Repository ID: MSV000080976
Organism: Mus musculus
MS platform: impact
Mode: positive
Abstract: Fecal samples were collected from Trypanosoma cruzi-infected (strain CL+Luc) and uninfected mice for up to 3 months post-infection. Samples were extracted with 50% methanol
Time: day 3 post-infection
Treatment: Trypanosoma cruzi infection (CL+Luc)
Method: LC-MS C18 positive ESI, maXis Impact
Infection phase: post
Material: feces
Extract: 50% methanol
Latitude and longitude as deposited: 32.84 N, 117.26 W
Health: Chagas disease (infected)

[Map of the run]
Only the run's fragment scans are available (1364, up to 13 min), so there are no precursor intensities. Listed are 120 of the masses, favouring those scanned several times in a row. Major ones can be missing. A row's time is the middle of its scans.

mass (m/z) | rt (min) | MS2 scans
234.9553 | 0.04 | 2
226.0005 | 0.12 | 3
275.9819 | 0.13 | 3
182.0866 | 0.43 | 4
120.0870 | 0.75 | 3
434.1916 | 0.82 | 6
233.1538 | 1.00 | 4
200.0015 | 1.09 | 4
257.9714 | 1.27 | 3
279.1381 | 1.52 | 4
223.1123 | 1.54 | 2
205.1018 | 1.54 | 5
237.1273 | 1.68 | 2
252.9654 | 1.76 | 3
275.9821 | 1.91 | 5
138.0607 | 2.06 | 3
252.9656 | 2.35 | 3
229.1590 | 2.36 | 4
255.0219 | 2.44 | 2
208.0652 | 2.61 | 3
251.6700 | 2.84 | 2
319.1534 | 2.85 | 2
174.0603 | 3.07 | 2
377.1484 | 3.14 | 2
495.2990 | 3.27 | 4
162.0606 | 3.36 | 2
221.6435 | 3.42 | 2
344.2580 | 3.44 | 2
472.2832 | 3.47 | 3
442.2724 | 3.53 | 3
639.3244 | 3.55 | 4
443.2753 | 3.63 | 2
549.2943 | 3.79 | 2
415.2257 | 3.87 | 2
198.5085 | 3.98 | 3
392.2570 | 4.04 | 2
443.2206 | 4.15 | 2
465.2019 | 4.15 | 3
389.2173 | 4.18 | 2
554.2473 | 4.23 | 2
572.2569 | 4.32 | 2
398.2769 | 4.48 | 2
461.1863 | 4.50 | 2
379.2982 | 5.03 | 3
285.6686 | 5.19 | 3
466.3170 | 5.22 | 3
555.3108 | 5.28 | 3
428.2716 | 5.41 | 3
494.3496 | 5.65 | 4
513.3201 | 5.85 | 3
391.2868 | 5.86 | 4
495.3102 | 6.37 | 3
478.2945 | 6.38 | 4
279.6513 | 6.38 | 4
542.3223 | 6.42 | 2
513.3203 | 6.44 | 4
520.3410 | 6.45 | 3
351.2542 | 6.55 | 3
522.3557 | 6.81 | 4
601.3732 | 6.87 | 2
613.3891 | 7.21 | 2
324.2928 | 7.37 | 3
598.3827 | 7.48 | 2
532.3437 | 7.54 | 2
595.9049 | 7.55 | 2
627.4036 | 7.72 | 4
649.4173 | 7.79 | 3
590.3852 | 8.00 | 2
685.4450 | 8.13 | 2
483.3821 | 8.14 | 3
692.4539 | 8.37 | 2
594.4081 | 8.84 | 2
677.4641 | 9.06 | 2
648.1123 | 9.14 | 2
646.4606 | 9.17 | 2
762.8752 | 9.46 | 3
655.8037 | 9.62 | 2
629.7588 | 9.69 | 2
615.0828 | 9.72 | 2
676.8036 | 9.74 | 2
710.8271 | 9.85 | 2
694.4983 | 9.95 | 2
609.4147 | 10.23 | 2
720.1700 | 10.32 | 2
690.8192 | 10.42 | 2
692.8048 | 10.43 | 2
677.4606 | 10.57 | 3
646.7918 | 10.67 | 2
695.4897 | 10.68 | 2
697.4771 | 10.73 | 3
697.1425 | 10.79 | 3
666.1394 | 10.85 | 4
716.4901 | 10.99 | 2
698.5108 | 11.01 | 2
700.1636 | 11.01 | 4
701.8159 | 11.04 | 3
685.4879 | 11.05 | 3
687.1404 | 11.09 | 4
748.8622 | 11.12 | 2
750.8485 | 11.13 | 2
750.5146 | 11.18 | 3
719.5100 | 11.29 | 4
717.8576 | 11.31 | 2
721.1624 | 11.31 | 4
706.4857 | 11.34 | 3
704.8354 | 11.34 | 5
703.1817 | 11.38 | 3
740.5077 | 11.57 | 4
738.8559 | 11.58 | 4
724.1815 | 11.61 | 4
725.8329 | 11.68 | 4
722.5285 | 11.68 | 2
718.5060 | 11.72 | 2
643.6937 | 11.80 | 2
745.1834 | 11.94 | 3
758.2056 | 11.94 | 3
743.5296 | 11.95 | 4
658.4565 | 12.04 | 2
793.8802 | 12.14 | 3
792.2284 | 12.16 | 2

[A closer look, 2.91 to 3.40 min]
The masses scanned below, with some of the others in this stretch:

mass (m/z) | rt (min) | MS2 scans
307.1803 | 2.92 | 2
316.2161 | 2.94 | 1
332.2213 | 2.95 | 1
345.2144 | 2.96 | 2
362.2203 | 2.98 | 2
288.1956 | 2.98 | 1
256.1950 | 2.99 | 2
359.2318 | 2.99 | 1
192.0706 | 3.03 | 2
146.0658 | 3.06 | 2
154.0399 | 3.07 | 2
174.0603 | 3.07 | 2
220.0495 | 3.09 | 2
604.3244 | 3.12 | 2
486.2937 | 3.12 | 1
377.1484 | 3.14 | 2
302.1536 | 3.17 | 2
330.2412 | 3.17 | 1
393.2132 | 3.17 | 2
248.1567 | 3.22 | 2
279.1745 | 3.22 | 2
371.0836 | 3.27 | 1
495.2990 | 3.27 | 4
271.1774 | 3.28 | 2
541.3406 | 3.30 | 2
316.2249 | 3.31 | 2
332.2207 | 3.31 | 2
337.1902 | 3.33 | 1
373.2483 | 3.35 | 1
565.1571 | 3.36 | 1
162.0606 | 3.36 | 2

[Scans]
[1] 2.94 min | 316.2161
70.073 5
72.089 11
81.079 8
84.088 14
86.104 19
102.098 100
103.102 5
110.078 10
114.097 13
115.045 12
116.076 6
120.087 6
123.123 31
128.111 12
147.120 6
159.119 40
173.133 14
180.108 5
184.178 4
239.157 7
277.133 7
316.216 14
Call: Best ion formula, uncertain: C16H30NO5+. This scan alone may not settle the call. Some main peaks are unassigned, so the spectrum may be mixed.

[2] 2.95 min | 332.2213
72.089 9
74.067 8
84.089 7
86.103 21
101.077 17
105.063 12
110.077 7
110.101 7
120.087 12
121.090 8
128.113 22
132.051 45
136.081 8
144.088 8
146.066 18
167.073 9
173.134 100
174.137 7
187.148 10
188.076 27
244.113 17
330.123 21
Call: C15H30N3O5+; most likely C15H29N3O5 as [M+H]+. No structure assigned. Some main peaks are unassigned, so the spectrum may be mixed.

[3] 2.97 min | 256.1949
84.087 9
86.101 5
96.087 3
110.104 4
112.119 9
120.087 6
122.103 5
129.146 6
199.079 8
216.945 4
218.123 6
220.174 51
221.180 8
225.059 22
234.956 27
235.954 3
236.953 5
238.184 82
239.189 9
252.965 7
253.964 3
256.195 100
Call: Precursor loses H2O to 238.184, 2 H2O to 220.174.

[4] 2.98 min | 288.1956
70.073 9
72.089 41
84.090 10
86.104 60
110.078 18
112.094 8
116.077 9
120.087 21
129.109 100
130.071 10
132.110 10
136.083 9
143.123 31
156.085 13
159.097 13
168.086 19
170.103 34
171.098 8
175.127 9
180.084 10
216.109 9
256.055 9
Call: Best ion formula, uncertain: C13H26N3O4+. This scan alone may not settle the call. Some main peaks are unassigned, so the spectrum may be mixed.

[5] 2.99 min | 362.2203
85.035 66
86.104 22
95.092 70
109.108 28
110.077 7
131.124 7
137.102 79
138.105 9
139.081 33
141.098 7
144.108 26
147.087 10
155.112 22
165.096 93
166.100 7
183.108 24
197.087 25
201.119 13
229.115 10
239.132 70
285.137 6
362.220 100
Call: Best ion formula, uncertain: C17H32NO7+. Some main peaks are unassigned, so the spectrum may be mixed.

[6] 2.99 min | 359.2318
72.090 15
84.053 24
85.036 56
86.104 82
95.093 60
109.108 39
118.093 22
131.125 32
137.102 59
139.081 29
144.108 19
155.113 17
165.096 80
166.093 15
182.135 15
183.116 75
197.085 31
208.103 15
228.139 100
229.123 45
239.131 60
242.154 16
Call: The ion is C16H31N4O5+. This scan alone may not settle the call.

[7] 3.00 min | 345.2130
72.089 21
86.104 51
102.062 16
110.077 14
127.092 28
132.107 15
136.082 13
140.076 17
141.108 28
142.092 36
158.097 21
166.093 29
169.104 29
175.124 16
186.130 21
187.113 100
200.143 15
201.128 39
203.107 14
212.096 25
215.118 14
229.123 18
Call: Best ion formula, uncertain: C15H29N4O5+. This scan alone may not settle the call.

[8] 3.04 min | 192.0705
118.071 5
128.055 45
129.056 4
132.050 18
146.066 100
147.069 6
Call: Precursor loses CH2O2 to 146.066, C2H4O2 to 132.050, CH2O2 + H2O to 128.055.

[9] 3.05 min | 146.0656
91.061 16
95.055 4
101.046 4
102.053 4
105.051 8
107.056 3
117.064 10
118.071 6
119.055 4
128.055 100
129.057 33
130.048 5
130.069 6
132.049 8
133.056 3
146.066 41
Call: Best ion formula, uncertain: C6H12NOS+. This scan alone may not settle the call.

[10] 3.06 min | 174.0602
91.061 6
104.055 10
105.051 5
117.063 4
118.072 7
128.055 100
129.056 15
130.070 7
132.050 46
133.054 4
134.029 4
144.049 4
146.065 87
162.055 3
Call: Best ion formula, uncertain: C7H12NO2S+. Another ion of the same compound would help confirm this. Estimated probability 0.83.
Assigned peaks: 104.055 C4H10NS+ loss of C3H2O2 | 130.070 C6H12NS+ loss of CO2 | 132.050 C5H10NOS+ loss of C2H2O | 146.065 C6H12NOS+ loss of CO

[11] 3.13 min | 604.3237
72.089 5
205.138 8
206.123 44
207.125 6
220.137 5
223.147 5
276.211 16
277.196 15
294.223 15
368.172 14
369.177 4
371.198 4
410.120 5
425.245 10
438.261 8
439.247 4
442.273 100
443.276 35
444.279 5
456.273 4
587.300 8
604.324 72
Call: Precursor loses C6H10O5 to 442.273. Formula candidates: C35H46N3O4S+, score 0.12; C29H51NO10P+, score 0.11; C32H50N3O4S2+, score 0.08.

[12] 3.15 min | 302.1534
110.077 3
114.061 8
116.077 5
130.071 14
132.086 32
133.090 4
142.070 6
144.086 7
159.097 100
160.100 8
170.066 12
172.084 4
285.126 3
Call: Best ion formula, uncertain: C16H20N3O3+. This scan alone may not settle the call. Some main peaks are unassigned, so the spectrum may be mixed.

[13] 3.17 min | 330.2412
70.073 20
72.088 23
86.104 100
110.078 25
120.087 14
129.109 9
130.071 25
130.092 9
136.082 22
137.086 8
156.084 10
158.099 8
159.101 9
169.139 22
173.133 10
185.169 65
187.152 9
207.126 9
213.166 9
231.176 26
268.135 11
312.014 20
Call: Best ion formula, uncertain: C16H32N3O4+. This scan alone may not settle the call. Some main peaks are unassigned, so the spectrum may be mixed.

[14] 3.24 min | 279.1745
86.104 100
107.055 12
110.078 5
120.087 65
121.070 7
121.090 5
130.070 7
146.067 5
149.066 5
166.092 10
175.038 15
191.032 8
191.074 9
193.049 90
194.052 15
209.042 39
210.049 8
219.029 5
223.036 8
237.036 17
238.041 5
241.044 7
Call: Best ion formula, uncertain: C15H23N2O3+. This scan alone may not settle the call. Some main peaks are unassigned, so the spectrum may be mixed.

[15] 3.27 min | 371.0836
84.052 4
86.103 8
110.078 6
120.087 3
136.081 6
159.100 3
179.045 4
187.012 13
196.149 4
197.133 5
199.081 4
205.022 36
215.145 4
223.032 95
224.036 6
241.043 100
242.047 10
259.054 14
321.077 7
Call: Reads as metal adduct ion. This scan alone may not settle the call. Estimated probability 0.62.

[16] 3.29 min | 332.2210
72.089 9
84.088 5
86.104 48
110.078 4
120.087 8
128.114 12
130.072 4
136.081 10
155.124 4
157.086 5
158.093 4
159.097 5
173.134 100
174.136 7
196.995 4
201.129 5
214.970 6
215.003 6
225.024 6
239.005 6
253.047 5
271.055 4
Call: Best ion formula, uncertain: C15H30N3O5+. Estimated probability 0.68.
Assigned peaks: 157.086 C8H13O3+ | 173.134 C13H17+ | 201.129 C14H17O+
Ranked candidates for C15H29N3O5 [M+H]+: Ser-Leu-Leu, CC(C)CC(NC(=O)C(CC(C)C)NC(=O)C(N)CO)C(=O)O: 0.15 | Ser-Ile-Ile, CCC(C)C(NC(=O)C(NC(=O)C(N)CO)C(C)CC)C(=O)O: 0.04 | Thr-Val-Leu, CC(C)CC(NC(=O)C(NC(=O)C(N)C(C)O)C(C)C)C(=O)O: 0.04 | Ser-Ile-Leu, CCC(C)C(NC(=O)C(N)CO)C(=O)NC(CC(C)C)C(=O)O: 0.04 | Ser-Leu-Ile, CCC(C)C(NC(=O)C(CC(C)C)NC(=O)C(N)CO)C(=O)O: 0.03 | something else: 0.70

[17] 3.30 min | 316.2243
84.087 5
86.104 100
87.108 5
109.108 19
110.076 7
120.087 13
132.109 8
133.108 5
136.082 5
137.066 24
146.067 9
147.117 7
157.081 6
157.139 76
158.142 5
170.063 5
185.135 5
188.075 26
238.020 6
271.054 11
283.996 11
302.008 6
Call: Best ion formula, uncertain: C15H30N3O4+. Some main peaks are unassigned, so the spectrum may be mixed.

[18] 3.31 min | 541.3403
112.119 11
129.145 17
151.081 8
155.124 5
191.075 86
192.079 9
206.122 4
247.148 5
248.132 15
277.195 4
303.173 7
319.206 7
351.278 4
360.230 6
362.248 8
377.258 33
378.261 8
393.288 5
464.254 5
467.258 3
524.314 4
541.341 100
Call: C30H45N4O5+; most likely C30H44N4O5 as [M+H]+. No structure assigned. Estimated probability 0.74.
Assigned peaks: 351.278 C19H35N4O2+ | 360.230 C20H30N3O3+ | 393.288 C21H37N4O3+ | 464.254 C27H34N3O4+ | 524.314 C30H42N3O5+ loss of NH3 | 541.341 C30H45N4O5+ precursor

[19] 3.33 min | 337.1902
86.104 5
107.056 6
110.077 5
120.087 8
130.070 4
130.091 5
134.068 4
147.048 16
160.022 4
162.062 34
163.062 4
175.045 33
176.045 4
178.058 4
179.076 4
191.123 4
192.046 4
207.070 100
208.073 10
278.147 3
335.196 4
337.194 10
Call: Best ion formula, uncertain: C21H25N2O2+. This scan alone may not settle the call. Estimated probability 0.74.

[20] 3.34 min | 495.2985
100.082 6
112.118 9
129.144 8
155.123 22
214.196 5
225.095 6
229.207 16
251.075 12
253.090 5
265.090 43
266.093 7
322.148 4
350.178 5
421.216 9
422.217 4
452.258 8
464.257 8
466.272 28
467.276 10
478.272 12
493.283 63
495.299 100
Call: Best ion formula, uncertain: C28H39N4O4+. This scan alone may not settle the call. Estimated probability 0.73.
Assigned peaks: 322.148 C20H20NO3+ | 350.178 C22H24NO3+ | 421.216 C25H29N2O4+ loss of C3H10N2 | 452.258 C26H34N3O4+ loss of C2H5N | 464.257 C27H34N3O4+ loss of CH5N | 466.272 C27H36N3O4+ loss of CH3N | 478.272 C28H36N3O4+ loss of NH3 | 495.299 C28H39N4O4+ precursor
Ranked candidates for C28H38N4O4 [M+H]+: O=C1CC2NCCCNCCCCN(CCCN1)C(=O)CCc1ccc(O)c(c1)Oc1ccc2cc1 (in silico): 0.11 | something else: 0.89

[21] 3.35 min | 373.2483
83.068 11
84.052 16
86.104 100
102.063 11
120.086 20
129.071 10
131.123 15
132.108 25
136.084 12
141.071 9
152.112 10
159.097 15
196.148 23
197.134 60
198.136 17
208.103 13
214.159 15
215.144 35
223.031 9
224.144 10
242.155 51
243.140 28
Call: C17H33N4O5+; most likely C17H32N4O5 as [M+H]+. No structure assigned. Estimated probability 0.87.
Assigned peaks: 129.071 C10H9+ | 141.071 C11H9+ | 197.134 C15H17+ | 214.159 C15H20N+ | 215.144 C15H19O+ | 224.144 C16H18N+ | 242.155 C16H20NO+

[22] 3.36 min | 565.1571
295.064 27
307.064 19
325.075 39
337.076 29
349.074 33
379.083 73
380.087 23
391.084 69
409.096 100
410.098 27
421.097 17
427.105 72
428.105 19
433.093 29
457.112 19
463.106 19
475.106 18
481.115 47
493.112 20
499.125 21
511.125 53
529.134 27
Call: The ion is C26H29O14+. Estimated probability 1.00.
Assigned peaks: 295.064 C17H11O5+ | 307.064 C18H11O5+ | 325.075 C18H13O6+ | 427.105 C22H19O9+ | 433.093 C24H17O8+ | 457.112 C23H21O10+ | 463.106 C25H19O9+ | 475.106 C26H19O9+ | 481.115 C25H21O10+ | 493.112 C26H21O10+ | 499.125 C25H23O11+ | 511.125 C26H23O11+ loss of 3 H2O | 529.134 C26H25O12+ loss of 2 H2O

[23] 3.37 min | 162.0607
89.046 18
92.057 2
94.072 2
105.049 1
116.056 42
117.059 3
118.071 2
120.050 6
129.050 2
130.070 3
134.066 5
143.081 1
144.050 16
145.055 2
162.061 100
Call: Best ion formula, uncertain: C6H12NO2S+. This scan alone may not settle the call.

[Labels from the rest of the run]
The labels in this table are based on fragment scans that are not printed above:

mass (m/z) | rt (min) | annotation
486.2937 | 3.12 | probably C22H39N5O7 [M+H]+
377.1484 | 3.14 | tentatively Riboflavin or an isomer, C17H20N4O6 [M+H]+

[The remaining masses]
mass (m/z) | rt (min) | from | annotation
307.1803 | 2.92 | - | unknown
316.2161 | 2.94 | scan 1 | tentatively C16H30NO5+ (the spectrum may be mixed)
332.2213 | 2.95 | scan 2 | probably C15H29N3O5 [M+H]+ (the spectrum may be mixed)
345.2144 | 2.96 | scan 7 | tentatively C15H29N4O5+
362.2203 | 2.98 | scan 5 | tentatively C17H32NO7+ (the spectrum may be mixed)
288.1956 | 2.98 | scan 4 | tentatively C13H26N3O4+ (the spectrum may be mixed)
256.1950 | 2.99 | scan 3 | unknown
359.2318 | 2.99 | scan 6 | probably C16H31N4O5+
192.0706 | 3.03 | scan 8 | unknown
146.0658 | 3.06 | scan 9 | tentatively C6H12NOS+
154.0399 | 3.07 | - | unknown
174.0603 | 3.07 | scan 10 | tentatively C7H12NO2S+
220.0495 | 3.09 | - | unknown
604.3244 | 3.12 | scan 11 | unknown
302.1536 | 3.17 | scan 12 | tentatively C16H20N3O3+ (the spectrum may be mixed)
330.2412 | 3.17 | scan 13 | tentatively C16H32N3O4+ (the spectrum may be mixed)
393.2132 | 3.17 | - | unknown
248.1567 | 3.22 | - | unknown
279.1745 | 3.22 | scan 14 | tentatively C15H23N2O3+ (the spectrum may be mixed)
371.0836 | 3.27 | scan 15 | probably a metal adduct ion
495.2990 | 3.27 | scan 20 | tentatively C28H39N4O4+
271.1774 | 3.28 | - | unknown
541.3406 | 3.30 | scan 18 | probably C30H44N4O5 [M+H]+
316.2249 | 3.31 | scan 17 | tentatively C15H30N3O4+ (the spectrum may be mixed)
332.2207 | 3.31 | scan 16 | tentatively C15H30N3O5+
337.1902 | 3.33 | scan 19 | tentatively C21H25N2O2+
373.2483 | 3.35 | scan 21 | probably C17H32N4O5 [M+H]+
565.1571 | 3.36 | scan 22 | C26H29O14+
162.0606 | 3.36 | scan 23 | tentatively C6H12NO2S+